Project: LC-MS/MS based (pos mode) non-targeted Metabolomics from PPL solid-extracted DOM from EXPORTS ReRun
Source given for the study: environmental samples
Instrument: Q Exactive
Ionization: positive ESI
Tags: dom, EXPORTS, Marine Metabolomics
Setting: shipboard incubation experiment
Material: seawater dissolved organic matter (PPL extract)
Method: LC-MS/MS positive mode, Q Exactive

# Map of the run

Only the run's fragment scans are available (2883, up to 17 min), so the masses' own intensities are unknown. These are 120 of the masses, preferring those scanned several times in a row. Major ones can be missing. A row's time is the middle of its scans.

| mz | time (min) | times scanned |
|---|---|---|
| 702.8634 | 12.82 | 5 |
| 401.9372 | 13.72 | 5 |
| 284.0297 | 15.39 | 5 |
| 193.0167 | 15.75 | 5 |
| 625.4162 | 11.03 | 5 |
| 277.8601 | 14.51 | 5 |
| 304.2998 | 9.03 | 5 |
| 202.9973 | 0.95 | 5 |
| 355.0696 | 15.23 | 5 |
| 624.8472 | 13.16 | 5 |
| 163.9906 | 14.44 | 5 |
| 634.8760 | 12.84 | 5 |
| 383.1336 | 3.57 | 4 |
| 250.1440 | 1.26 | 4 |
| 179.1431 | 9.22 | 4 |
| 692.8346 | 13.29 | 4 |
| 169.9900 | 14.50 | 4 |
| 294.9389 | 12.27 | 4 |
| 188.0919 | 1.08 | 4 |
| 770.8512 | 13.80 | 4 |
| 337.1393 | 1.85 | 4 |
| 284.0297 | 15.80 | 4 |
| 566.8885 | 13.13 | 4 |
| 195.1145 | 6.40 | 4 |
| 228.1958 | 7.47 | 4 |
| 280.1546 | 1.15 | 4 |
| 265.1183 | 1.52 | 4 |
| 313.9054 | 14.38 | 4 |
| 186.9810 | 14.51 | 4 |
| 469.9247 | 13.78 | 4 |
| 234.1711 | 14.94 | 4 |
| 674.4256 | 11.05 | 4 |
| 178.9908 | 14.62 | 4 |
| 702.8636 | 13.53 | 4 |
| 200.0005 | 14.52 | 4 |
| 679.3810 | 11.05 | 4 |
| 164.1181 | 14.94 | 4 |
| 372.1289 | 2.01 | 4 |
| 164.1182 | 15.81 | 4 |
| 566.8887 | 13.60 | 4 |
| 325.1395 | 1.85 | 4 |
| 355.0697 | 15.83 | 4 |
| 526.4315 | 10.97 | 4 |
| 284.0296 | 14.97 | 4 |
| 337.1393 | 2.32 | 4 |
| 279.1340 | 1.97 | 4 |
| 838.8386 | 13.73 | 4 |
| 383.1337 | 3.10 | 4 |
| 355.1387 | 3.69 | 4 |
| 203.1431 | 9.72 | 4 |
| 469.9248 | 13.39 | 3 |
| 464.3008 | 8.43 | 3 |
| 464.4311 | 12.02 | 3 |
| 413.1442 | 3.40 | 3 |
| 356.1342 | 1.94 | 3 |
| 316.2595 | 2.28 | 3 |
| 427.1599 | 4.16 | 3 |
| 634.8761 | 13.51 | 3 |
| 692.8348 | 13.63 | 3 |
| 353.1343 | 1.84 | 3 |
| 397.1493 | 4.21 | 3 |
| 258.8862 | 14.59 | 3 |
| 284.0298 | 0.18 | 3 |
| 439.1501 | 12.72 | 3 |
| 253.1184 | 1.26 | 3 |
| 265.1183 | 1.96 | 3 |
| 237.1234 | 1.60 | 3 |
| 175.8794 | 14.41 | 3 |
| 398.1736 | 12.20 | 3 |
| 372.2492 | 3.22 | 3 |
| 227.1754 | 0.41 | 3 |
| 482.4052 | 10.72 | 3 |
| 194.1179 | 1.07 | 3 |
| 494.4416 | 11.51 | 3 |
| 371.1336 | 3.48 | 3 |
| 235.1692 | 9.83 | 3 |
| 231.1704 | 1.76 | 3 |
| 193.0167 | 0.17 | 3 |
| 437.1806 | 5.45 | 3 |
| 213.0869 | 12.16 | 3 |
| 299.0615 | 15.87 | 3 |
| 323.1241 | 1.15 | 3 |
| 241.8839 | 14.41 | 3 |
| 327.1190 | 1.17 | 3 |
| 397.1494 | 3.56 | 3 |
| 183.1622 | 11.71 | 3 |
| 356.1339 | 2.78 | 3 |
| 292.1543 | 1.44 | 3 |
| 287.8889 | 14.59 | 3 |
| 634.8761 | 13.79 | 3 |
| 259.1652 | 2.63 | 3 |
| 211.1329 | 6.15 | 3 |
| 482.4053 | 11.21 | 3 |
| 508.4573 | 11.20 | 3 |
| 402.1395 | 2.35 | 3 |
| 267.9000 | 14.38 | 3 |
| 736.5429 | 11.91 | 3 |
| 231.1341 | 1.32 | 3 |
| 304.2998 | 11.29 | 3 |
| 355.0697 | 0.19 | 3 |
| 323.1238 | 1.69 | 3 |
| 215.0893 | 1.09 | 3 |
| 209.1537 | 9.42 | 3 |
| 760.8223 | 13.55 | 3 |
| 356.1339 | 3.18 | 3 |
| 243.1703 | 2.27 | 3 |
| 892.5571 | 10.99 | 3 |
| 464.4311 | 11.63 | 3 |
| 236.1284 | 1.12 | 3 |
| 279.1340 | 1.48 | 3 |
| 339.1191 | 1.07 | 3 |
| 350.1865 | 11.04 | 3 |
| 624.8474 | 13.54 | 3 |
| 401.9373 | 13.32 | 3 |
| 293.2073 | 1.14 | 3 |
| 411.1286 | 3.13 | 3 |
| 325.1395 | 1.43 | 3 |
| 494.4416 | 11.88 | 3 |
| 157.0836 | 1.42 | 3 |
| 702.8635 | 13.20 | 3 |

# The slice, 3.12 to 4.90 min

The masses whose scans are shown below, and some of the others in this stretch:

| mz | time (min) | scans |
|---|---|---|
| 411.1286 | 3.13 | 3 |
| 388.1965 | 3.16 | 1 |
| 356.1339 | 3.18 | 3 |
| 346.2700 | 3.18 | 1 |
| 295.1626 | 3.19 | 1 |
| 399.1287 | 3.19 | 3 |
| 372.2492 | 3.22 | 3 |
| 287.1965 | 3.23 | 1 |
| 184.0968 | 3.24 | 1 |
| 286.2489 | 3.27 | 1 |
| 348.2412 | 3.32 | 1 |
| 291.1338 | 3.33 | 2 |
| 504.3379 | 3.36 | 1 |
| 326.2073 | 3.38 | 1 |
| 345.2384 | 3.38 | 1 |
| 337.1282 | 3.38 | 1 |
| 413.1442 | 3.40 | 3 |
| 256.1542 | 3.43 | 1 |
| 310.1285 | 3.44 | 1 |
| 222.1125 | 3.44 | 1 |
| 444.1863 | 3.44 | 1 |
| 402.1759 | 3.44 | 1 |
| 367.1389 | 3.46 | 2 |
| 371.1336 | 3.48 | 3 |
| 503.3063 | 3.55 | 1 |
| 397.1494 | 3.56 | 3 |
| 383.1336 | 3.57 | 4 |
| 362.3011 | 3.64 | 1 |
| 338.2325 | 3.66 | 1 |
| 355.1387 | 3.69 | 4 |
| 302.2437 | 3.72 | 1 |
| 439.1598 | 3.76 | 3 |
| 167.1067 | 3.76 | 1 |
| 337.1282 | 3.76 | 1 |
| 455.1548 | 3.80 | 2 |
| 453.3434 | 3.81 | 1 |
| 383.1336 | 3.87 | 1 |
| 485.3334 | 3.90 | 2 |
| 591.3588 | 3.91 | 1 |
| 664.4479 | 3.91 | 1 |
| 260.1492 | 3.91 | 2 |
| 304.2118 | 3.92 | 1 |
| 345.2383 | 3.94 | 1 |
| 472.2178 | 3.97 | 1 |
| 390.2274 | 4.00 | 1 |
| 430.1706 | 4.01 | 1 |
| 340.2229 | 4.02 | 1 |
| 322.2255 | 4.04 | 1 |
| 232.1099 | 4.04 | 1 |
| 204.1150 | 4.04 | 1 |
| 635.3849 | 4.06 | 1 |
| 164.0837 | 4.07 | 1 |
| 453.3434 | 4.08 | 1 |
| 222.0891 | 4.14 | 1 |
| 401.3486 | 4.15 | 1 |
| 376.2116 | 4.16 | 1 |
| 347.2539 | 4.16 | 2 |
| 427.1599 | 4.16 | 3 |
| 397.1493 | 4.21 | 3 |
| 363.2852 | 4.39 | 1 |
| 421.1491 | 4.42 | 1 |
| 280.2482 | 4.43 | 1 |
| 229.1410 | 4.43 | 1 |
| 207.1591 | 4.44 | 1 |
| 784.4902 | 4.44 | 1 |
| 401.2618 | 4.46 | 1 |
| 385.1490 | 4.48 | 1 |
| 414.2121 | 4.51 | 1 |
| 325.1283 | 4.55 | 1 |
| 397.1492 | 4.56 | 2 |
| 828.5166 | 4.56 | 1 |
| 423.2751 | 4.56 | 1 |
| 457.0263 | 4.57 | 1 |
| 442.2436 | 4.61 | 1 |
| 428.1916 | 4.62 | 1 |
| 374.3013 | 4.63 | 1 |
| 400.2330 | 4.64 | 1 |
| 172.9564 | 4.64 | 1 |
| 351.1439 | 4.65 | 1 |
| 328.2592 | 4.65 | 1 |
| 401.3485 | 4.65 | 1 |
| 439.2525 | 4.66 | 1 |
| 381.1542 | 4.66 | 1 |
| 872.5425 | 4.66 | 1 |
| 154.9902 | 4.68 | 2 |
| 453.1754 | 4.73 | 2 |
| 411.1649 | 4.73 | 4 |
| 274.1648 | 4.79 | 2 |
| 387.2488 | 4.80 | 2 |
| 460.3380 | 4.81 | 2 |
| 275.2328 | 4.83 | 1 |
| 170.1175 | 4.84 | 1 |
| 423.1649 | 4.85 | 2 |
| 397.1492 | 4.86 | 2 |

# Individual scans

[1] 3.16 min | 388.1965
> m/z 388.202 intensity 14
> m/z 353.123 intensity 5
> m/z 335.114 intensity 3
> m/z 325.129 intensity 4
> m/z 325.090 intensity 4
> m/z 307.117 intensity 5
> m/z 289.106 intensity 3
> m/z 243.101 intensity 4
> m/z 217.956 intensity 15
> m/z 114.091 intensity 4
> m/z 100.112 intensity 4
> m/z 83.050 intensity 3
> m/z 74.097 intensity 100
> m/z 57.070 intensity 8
Small ions: 74.097 C4H12N+, 57.070 C4H9+. Candidate ion formulas, none certain: C18H30NO8+, score 0.53. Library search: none.

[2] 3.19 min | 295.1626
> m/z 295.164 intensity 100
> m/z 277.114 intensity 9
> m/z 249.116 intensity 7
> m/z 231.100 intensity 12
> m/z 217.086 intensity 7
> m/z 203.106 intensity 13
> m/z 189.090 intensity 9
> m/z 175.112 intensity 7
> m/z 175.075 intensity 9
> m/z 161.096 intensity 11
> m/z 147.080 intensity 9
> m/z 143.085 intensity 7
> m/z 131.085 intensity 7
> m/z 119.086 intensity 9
Best ion formula, uncertain: C13H24N2NaO4+. Another ion of the same compound would help confirm this. Estimated probability 0.73.
Annotated peaks:
- 295.164 C13H24N2NaO4+ precursor
- 203.106 C13H15O2+
- 189.090 C10H14NaO2+
- 175.112 C12H15O+
- 175.075 C11H11O2+
- 161.096 C11H13O+
- 147.080 C10H11O+
- 143.085 C11H11+
- 131.085 C10H11+
- 119.086 C9H11+

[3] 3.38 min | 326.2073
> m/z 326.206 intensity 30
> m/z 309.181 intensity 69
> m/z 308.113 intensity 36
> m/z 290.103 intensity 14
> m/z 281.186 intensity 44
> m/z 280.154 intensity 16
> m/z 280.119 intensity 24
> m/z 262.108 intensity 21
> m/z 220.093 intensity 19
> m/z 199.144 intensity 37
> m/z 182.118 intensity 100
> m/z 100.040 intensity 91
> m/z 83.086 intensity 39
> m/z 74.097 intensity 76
The ion is C16H28N3O4+. Estimated probability 0.92.
Annotated peaks:
- 326.206 C16H28N3O4+ precursor
- 309.181 C16H25N2O4+
- 281.186 C15H25N2O3+
- 280.154 C15H22NO4+
- 199.144 C10H19N2O2+
- 182.118 C10H16NO2+
- 100.040 C4H6NO2+
- 83.086 C6H11+
- 74.097 C4H12N+

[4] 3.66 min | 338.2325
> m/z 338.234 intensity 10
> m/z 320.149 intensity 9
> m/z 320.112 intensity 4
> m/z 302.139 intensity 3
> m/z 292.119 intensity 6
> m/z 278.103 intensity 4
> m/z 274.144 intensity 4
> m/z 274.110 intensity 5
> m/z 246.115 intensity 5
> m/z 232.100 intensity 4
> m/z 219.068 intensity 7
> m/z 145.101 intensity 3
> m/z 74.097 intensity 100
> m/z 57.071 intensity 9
The ion is C19H32NO4+. Estimated probability 0.97.
Annotated peaks:
- 338.234 C19H32NO4+ precursor
- 74.097 C4H12N+
- 57.071 C4H9+

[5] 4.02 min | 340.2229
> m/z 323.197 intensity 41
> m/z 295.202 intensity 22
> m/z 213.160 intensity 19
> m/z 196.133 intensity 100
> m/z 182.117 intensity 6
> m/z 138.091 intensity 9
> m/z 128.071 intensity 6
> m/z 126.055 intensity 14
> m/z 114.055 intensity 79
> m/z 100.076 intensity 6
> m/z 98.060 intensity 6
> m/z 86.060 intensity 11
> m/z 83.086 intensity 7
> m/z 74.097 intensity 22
Best ion formula, uncertain: C17H30N3O4+. Estimated probability 0.85.
Annotated peaks:
- 323.197 C17H27N2O4+
- 295.202 C16H27N2O3+
- 213.160 C11H21N2O2+
- 196.133 C11H18NO2+
- 182.117 C10H16NO2+
- 138.091 C8H12NO+
- 128.071 C6H10NO2+
- 126.055 C6H8NO2+
- 114.055 C5H8NO2+
- 100.076 C5H10NO+
- 98.060 C5H8NO+
- 86.060 C4H8NO+
- 83.086 C6H11+
- 74.097 C4H12N+

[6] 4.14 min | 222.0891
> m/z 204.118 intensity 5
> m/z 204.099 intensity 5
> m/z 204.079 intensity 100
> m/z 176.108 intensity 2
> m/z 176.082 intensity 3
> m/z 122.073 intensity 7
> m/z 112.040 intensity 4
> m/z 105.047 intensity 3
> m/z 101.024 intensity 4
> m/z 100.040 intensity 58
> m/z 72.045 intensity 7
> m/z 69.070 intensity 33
C9H17ClNO3+; most likely C9H16ClNO3 as [M+H]+. No structure assigned. Estimated probability 0.93. Likely class: Fatty Acyls.
Chance of each structure for C9H16ClNO3 [M+H]+:
- O=C(O)CCC(=O)NCCCCCCl (in silico) 0.21
- none of these 0.79
Annotated peaks:
- 204.079 C9H15ClNO2+
- 122.073 C5H13ClN+
- 112.040 C5H6NO2+
- 101.024 C4H5O3+
- 100.040 C4H6NO2+
- 72.045 C3H6NO+
- 69.070 C5H9+

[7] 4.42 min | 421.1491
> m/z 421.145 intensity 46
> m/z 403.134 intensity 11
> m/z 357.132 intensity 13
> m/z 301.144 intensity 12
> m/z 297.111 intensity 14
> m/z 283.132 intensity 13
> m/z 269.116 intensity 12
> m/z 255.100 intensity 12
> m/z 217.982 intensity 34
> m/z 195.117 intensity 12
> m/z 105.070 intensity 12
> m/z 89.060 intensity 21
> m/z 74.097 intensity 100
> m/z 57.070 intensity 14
Best ion formula, uncertain: C21H25O9+. A better scan would help confirm this.

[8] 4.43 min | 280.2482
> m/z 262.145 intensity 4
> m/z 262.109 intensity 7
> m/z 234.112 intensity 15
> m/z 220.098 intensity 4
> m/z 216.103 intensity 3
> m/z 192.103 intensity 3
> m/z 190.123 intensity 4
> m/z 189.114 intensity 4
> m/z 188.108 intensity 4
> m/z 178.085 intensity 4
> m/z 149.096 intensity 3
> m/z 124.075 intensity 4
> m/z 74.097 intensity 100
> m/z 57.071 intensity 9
Best ion formula, uncertain: C14H34NO4+. Another ion of the same compound would help confirm this. Estimated probability 0.53.
Annotated peaks:
- 74.097 C4H12N+
- 57.071 C4H9+

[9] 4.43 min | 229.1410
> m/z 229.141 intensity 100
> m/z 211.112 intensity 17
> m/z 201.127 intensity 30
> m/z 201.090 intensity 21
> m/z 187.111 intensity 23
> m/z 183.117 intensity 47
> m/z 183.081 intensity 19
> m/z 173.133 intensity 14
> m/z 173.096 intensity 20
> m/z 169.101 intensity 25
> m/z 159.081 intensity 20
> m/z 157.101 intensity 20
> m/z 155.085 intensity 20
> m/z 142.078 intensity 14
The ion is C10H22NaO4+. Another ion of the same compound would help confirm this. Some main peaks are unassigned, so the spectrum may be mixed.

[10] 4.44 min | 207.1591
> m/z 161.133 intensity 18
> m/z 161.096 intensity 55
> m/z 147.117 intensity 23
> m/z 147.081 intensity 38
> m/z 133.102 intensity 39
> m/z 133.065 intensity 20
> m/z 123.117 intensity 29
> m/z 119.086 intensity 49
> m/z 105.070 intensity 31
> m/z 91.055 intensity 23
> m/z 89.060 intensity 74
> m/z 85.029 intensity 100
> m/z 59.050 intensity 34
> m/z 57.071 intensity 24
[M+H]+ of C10H22O4; probably Triethylene glycol monobutyl ether, CCCCOCCOCCOCCO or a near isomer. Estimated probability 0.73.
Chance of each structure for C10H22O4 [M+H]+:
- Triethylene glycol monobutyl ether, CCCCOCCOCCOCCO 0.49
- none of these 0.51
Annotated peaks:
- 123.117 C9H15+
- 119.086 C9H11+
- 105.070 C8H9+
- 91.055 C7H7+
- 89.060 C4H9O2+
- 85.029 C4H5O2+
- 59.050 C3H7O+
- 57.071 C4H9+

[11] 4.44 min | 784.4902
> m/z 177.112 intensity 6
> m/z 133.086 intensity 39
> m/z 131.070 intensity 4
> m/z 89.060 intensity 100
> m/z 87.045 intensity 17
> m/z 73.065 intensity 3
Likely HO-PEG17-OH, OCCOCCOCCOCCOCCOCCOCCOCCOCCOCCOCCOCCOCCOCCOCCOCCOCCO (C34H70O18, [M+NH4]+). Estimated probability 0.87. Likely class: Organooxygen compounds.
Chance of each structure for C34H70O18 [M+NH4]+:
- HO-PEG17-OH, OCCOCCOCCOCCOCCOCCOCCOCCOCCOCCOCCOCCOCCOCCOCCOCCOCCO 0.87
- none of these 0.13
Annotated peaks:
- 177.112 C8H17O4+
- 133.086 C6H13O3+
- 89.060 C4H9O2+
- 87.045 C4H7O2+

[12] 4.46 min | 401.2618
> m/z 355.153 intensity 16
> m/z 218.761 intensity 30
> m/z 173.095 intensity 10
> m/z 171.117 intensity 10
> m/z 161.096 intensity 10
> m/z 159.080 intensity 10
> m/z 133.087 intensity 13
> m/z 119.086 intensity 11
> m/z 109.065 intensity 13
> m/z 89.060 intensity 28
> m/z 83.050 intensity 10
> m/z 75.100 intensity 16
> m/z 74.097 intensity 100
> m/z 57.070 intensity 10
Small ions: 171.117 C13H15+, 133.087 C6H13O3+, 119.086 C9H11+, 109.065 C7H9O+, 89.060 C4H9O2+, 83.050 C5H7O+, 74.097 C4H12N+, 57.070 C4H9+. No formula scored well. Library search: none.

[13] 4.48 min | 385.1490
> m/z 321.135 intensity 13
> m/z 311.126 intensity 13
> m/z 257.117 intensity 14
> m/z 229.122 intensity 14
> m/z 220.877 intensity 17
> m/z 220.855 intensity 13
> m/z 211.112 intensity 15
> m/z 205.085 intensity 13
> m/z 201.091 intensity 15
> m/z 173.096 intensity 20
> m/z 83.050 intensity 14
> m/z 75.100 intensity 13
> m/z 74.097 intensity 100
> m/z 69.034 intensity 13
Best ion formula, uncertain: C18H25O9+. A better scan would help confirm this. Estimated probability 0.82.
Annotated peaks:
- 321.135 C17H21O6+
- 257.117 C16H17O3+
- 229.122 C15H17O2+
- 211.112 C15H15O+
- 201.091 C13H13O2+
- 173.096 C12H13O+
- 83.050 C5H7O+
- 69.034 C4H5O+

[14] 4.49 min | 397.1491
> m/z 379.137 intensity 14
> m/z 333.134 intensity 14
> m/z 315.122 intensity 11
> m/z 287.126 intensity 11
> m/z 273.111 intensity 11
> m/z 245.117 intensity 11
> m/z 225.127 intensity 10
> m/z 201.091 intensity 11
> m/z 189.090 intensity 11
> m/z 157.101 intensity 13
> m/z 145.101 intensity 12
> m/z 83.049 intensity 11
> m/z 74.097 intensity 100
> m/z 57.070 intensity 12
C19H25O9+; most likely C19H24O9 as [M+H]+. No structure assigned.

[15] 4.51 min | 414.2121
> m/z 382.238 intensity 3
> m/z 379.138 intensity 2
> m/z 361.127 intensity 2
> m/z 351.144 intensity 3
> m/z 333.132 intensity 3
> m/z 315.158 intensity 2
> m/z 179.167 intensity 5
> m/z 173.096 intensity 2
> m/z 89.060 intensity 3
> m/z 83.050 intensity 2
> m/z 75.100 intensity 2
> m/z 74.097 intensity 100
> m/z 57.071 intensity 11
Best ion formula, uncertain: C20H32NO8+. A better scan would help confirm this. Estimated probability 0.73.
Annotated peaks:
- 57.071 C4H9+

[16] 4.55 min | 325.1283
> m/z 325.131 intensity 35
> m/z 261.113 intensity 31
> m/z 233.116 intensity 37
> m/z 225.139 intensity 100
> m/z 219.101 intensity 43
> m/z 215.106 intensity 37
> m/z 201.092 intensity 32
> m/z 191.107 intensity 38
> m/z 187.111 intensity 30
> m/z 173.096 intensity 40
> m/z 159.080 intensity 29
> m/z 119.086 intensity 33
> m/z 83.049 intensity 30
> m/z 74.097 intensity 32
C16H21O7+; most likely C16H20O7 as [M+H]+. No structure assigned. Estimated probability 0.84.
Annotated peaks:
- 325.131 C16H21O7+ precursor
- 261.113 C15H17O4+
- 219.101 C13H15O3+
- 215.106 C14H15O2+
- 201.092 C13H13O2+
- 191.107 C12H15O2+
- 173.096 C12H13O+
- 159.080 C11H11O+
- 119.086 C9H11+
- 83.049 C5H7O+

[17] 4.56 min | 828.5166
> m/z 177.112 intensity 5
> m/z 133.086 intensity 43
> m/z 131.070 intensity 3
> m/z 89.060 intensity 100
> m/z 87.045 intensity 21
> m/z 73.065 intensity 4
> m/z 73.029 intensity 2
Likely OCCOCCOCCOCCOCCOCCOCCOCCOCCOCCOCCOCCOCCOCCOCCOCCOCCOCCO (C36H74O19, [M+NH4]+). Estimated probability 0.70. Likely class: Organooxygen compounds.
Chance of each structure for C36H74O19 [M+NH4]+:
- OCCOCCOCCOCCOCCOCCOCCOCCOCCOCCOCCOCCOCCOCCOCCOCCOCCOCCO 0.70
- none of these 0.30
Annotated peaks:
- 177.112 C8H17O4+
- 133.086 C6H13O3+
- 89.060 C4H9O2+
- 87.045 C4H7O2+
- 73.065 C4H9O+

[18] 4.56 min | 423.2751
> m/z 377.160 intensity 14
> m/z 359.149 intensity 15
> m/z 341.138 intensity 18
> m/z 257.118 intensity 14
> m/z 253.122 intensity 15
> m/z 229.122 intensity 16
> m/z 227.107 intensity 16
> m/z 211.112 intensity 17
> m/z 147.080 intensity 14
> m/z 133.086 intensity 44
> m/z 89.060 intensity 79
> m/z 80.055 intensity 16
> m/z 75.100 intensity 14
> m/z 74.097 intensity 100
Small ions: 147.080 C10H11O+, 133.086 C6H13O3+, 89.060 C4H9O2+, 74.097 C4H12N+. No formula scored well. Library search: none.

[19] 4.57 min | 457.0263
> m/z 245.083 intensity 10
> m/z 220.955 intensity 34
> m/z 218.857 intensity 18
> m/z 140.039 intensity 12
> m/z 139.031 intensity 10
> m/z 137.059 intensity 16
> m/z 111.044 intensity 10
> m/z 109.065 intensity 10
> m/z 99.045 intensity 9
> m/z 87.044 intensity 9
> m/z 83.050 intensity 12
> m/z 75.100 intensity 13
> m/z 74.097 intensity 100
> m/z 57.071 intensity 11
Small ions: 111.044 C6H7O2+, 109.065 C7H9O+, 99.045 C5H7O2+, 87.044 C4H7O2+, 83.050 C5H7O+, 74.097 C4H12N+. No formula scored well. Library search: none.

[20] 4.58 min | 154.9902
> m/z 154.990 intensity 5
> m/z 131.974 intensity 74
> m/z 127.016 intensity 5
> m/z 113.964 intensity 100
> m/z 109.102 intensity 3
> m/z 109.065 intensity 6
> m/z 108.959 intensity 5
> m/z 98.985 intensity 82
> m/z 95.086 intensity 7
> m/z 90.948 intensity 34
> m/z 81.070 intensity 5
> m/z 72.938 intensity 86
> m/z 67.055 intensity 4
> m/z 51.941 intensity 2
Likely inorganic or metal-containing ion. Estimated probability 0.80.

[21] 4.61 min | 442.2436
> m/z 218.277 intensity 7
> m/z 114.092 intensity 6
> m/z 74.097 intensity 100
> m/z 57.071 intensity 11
Small ions: 114.092 C6H12NO+, 74.097 C4H12N+. No formula scored well. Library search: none.

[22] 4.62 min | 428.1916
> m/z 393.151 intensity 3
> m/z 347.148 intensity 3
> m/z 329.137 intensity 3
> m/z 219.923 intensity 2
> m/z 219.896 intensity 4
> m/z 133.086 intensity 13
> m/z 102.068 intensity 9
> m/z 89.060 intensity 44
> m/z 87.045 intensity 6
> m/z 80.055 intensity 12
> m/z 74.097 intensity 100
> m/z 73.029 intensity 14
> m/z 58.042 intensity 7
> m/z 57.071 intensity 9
Best ion formula, uncertain: C20H30NO9+. Another ion of the same compound would help confirm this. Estimated probability 0.90.
Annotated peaks:
- 133.086 C6H13O3+
- 89.060 C4H9O2+
- 87.045 C4H7O2+
- 73.029 C3H5O2+
- 57.071 C4H9+

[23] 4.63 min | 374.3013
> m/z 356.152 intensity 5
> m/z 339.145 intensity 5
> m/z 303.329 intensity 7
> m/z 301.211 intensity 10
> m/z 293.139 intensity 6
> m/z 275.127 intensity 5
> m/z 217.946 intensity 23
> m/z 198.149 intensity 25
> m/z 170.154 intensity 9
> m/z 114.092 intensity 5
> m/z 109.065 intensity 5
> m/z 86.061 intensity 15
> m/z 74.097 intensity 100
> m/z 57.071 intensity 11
Small ions: 170.154 C10H20NO+, 86.061 C4H8NO+, 74.097 C4H12N+. Candidate ion formulas, none certain: C19H40N3O4+, score 0.10. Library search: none.

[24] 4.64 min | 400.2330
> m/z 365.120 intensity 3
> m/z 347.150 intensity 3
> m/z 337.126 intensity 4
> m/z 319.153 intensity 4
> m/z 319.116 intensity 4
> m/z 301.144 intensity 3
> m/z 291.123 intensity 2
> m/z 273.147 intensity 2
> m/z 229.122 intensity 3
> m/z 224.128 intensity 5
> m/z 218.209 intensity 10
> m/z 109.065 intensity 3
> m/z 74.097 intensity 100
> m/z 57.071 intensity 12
Best ion formula, uncertain: C20H34NO7+. A better scan would help confirm this. Estimated probability 0.78.
Annotated peaks:
- 224.128 C12H18NO3+
- 57.071 C4H9+

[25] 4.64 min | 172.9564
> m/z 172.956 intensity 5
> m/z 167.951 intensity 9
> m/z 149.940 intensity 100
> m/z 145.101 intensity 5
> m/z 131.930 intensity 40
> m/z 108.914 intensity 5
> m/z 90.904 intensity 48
Likely inorganic or metal-containing ion. Estimated probability 0.80.

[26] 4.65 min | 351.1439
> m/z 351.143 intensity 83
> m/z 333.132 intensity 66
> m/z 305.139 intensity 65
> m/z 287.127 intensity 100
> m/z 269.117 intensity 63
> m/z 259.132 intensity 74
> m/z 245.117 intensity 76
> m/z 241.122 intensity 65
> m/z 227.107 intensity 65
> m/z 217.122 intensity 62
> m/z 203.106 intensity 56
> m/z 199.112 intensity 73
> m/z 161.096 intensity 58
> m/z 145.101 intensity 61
C18H23O7+; most likely C18H22O7 as [M+H]+. No structure assigned. Estimated probability 0.86.
Annotated peaks:
- 351.143 C18H23O7+ precursor
- 305.139 C17H21O5+
- 227.107 C15H15O2+
- 217.122 C14H17O2+
- 199.112 C14H15O+
- 161.096 C11H13O+
- 145.101 C11H13+

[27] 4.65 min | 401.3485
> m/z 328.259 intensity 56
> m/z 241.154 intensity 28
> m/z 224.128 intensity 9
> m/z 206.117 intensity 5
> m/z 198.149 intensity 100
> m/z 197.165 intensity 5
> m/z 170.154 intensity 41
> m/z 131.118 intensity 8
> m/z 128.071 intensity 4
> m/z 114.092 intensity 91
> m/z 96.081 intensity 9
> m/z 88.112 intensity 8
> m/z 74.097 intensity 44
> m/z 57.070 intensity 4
Small ions: 131.118 C6H15N2O+, 114.092 C6H12NO+, 96.081 C6H10N+, 88.112 C5H14N+, 74.097 C4H12N+. No formula scored well. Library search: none.

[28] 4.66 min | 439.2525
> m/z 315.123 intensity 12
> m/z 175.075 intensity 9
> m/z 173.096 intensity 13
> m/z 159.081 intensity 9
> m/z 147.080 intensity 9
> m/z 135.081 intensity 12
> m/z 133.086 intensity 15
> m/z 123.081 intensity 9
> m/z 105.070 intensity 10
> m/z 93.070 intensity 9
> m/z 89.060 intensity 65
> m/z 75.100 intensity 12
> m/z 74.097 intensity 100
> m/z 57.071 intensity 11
Small ions: 173.096 C12H13O+, 147.080 C10H11O+, 135.081 C9H11O+, 133.086 C6H13O3+, 123.081 C8H11O+, 105.070 C8H9+, 93.070 C7H9+, 89.060 C4H9O2+, 74.097 C4H12N+. No formula scored well. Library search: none.

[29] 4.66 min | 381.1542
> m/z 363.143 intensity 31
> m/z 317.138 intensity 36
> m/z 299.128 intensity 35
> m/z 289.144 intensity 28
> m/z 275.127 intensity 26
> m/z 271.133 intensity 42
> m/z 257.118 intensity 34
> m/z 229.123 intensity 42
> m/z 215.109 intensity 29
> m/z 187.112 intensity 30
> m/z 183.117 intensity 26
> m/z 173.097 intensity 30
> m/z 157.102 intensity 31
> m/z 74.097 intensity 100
C19H25O8+; most likely C19H24O8 as [M+H]+. No structure assigned. Estimated probability 0.95.
Annotated peaks:
- 289.144 C17H21O4+
- 271.133 C17H19O3+
- 257.118 C16H17O3+
- 229.123 C15H17O2+
- 187.112 C13H15O+
- 183.117 C14H15+
- 173.097 C12H13O+
- 157.102 C12H13+

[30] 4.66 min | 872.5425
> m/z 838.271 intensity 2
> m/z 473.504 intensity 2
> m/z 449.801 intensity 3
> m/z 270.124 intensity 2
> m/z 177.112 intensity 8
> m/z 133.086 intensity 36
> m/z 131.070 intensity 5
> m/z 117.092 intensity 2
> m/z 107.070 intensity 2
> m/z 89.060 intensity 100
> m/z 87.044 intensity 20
Likely OCCOCCOCCOCCOCCOCCOCCOCCOCCOCCOCCOCCOCCOCCOCCOCCOCCOCCOCCO (C38H78O20, [M+NH4]+). Estimated probability 0.73. Likely class: Organooxygen compounds.
Chance of each structure for C38H78O20 [M+NH4]+:
- OCCOCCOCCOCCOCCOCCOCCOCCOCCOCCOCCOCCOCCOCCOCCOCCOCCOCCOCCO 0.73
- none of these 0.27
Annotated peaks:
- 177.112 C8H17O4+
- 133.086 C6H13O3+
- 131.070 C6H11O3+
- 89.060 C4H9O2+
- 87.044 C4H7O2+

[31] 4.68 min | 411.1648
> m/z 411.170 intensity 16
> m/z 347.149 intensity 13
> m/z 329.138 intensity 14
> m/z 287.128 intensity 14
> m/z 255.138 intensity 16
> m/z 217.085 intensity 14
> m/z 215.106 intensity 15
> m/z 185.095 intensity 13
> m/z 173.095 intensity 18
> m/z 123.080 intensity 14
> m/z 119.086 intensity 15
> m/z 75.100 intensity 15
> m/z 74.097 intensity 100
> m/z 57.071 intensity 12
C20H27O9+; most likely C20H26O9 as [M+H]+. No structure assigned. Estimated probability 0.93.
Annotated peaks:
- 411.170 C20H27O9+ precursor
- 347.149 C19H23O6+
- 287.128 C17H19O4+
- 255.138 C17H19O2+
- 123.080 C8H11O+
- 119.086 C9H11+
- 57.071 C4H9+

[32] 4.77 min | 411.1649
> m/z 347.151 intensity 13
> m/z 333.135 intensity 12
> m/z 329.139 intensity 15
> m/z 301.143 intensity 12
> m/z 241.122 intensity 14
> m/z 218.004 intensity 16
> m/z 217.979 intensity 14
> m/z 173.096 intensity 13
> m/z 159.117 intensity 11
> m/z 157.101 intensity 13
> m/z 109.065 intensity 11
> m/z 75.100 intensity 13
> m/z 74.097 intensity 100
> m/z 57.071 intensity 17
C20H27O9+; most likely C20H26O9 as [M+H]+. No structure assigned. Estimated probability 0.93.
Annotated peaks:
- 347.151 C19H23O6+
- 333.135 C18H21O6+
- 329.139 C19H21O5+
- 241.122 C16H17O2+
- 173.096 C12H13O+
- 159.117 C12H15+
- 157.101 C12H13+
- 109.065 C7H9O+
- 57.071 C4H9+

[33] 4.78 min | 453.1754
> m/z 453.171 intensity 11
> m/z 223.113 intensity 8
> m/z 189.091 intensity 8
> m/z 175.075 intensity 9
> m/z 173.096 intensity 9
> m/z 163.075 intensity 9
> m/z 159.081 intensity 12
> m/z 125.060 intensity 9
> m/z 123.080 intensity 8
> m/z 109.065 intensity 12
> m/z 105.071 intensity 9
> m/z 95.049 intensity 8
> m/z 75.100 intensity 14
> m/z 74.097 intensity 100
Best ion formula, uncertain: C22H29O10+. Another ion of the same compound would help confirm this. Some main peaks are unassigned, so the spectrum may be mixed.

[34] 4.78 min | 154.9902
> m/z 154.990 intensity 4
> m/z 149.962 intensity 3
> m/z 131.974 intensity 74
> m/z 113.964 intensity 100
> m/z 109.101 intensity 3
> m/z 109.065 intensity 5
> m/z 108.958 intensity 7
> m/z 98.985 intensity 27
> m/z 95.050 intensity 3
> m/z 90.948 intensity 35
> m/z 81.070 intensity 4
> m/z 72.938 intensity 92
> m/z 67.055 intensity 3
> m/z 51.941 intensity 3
Likely inorganic or metal-containing ion. Estimated probability 0.80.

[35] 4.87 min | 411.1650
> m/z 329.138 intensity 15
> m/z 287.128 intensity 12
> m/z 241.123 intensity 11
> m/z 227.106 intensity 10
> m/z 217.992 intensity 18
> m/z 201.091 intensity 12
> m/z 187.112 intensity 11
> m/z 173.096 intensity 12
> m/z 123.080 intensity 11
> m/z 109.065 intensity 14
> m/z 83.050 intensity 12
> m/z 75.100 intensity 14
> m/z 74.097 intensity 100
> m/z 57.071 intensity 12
C20H27O9+; most likely C20H26O9 as [M+H]+. No structure assigned.

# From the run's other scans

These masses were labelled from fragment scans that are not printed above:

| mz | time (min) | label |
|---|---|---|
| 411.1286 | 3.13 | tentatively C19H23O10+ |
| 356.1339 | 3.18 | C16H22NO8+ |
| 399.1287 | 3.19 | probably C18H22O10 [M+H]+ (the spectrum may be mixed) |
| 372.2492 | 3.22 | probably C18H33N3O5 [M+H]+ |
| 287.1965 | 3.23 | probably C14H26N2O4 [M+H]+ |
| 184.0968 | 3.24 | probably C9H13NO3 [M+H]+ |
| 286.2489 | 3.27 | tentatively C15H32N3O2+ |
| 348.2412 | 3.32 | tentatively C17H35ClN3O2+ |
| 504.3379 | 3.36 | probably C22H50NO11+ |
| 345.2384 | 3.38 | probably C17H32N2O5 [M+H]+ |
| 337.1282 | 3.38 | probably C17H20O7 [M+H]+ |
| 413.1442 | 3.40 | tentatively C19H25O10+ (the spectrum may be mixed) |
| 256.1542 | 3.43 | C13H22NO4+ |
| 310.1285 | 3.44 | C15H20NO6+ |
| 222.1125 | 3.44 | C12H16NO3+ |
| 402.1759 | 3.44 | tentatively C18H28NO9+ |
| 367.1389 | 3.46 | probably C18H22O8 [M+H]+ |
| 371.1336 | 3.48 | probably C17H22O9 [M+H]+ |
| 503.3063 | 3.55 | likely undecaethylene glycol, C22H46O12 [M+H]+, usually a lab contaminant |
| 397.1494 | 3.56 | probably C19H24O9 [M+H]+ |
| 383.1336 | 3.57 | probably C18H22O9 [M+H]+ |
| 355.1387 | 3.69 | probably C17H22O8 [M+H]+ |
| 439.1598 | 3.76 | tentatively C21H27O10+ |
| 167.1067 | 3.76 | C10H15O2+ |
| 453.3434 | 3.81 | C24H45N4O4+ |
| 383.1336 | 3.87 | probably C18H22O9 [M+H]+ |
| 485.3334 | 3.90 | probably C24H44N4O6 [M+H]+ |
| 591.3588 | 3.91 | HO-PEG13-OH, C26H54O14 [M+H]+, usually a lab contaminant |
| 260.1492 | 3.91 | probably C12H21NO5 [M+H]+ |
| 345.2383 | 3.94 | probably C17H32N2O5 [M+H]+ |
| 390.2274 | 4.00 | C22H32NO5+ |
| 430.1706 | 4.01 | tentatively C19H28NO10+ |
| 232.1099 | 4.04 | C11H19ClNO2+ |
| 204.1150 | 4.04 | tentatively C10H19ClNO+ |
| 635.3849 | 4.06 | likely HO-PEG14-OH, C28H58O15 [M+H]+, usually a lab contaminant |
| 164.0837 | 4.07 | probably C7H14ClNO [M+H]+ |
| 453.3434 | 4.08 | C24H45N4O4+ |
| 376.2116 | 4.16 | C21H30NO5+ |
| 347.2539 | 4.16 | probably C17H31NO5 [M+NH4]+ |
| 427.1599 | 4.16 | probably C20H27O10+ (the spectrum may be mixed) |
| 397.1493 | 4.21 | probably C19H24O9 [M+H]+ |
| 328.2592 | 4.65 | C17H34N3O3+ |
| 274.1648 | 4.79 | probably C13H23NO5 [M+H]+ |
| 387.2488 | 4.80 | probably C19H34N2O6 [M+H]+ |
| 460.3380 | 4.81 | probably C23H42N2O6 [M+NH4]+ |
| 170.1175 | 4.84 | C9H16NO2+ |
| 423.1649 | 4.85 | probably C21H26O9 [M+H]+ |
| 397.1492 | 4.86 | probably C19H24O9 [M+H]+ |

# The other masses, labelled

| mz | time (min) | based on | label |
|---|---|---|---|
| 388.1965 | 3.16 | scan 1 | unlabelled |
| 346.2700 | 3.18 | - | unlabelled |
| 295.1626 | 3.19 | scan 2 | tentatively C13H24N2NaO4+ |
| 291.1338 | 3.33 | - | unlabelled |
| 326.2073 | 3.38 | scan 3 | C16H28N3O4+ |
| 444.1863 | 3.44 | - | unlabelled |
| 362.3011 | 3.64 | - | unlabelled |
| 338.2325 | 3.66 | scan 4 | C19H32NO4+ |
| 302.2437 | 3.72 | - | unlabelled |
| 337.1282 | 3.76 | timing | probably [M+H-H2O]+ of the molecule that gives 355.1387 (C17H22O8) |
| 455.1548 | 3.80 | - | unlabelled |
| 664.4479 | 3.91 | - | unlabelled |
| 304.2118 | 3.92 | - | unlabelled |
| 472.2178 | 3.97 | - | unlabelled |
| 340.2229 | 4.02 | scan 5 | tentatively C17H30N3O4+ |
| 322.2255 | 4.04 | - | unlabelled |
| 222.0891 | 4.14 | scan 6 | probably C9H16ClNO3 [M+H]+ |
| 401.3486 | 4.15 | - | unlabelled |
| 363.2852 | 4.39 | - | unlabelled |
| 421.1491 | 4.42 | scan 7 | tentatively C21H25O9+ |
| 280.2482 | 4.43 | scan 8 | tentatively C14H34NO4+ |
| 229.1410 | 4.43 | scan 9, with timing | probably [M+Na]+ of the molecule that gives 207.1591 (likely Triethylene glycol monobutyl ether or an isomer), usually a lab contaminant |
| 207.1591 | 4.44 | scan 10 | likely Triethylene glycol monobutyl ether or an isomer, C10H22O4 [M+H]+, usually a lab contaminant |
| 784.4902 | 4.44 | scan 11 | likely HO-PEG17-OH, C34H70O18 [M+NH4]+, usually a lab contaminant |
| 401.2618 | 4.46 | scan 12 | unlabelled |
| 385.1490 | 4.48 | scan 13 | tentatively C18H25O9+ |
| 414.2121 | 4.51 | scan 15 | tentatively C20H32NO8+ |
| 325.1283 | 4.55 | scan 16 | probably C16H20O7 [M+H]+ |
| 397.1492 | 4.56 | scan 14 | probably C19H24O9 [M+H]+ |
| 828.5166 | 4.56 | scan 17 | likely OCCOCCOCCOCCOCCOCCOCCOCCOCCOCCOCCOCCOCCOCCOCCOCCOCCOCCO, C36H74O19 [M+NH4]+, usually a lab contaminant |
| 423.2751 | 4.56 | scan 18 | unlabelled |
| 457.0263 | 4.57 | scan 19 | unlabelled |
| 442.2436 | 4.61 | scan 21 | unlabelled |
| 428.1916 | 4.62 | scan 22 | tentatively C20H30NO9+ |
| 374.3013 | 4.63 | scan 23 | unlabelled |
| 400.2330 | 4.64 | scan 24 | tentatively C20H34NO7+ |
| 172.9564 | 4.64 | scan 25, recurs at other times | probably an inorganic or metal-containing ion (perhaps background, or a peak's tail) |
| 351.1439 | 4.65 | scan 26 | probably C18H22O7 [M+H]+ |
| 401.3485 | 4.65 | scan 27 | unlabelled |
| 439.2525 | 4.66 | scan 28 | unlabelled |
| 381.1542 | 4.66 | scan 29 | probably C19H24O8 [M+H]+ |
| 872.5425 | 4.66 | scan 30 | likely OCCOCCOCCOCCOCCOCCOCCOCCOCCOCCOCCOCCOCCOCCOCCOCCOCCOCCOCCO, C38H78O20 [M+NH4]+, usually a lab contaminant |
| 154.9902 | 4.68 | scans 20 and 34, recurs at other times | probably an inorganic or metal-containing ion (perhaps background, or a peak's tail) |
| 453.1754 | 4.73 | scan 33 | tentatively C22H29O10+ (the spectrum may be mixed) |
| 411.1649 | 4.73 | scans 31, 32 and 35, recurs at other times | probably C20H26O9 [M+H]+ (perhaps background, or a peak's tail) |
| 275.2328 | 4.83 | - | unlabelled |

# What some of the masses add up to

- At 3.69 min, 2 masses probably come from one molecule, C17H22O8: 355.1387 [M+H]+ and 337.1282 [M+H-H2O]+.
- At 4.44 min, 2 masses probably come from one molecule, likely Triethylene glycol monobutyl ether or an isomer (C10H22O4), usually a lab contaminant: 207.1591 [M+H]+ and 229.1410 [M+Na]+.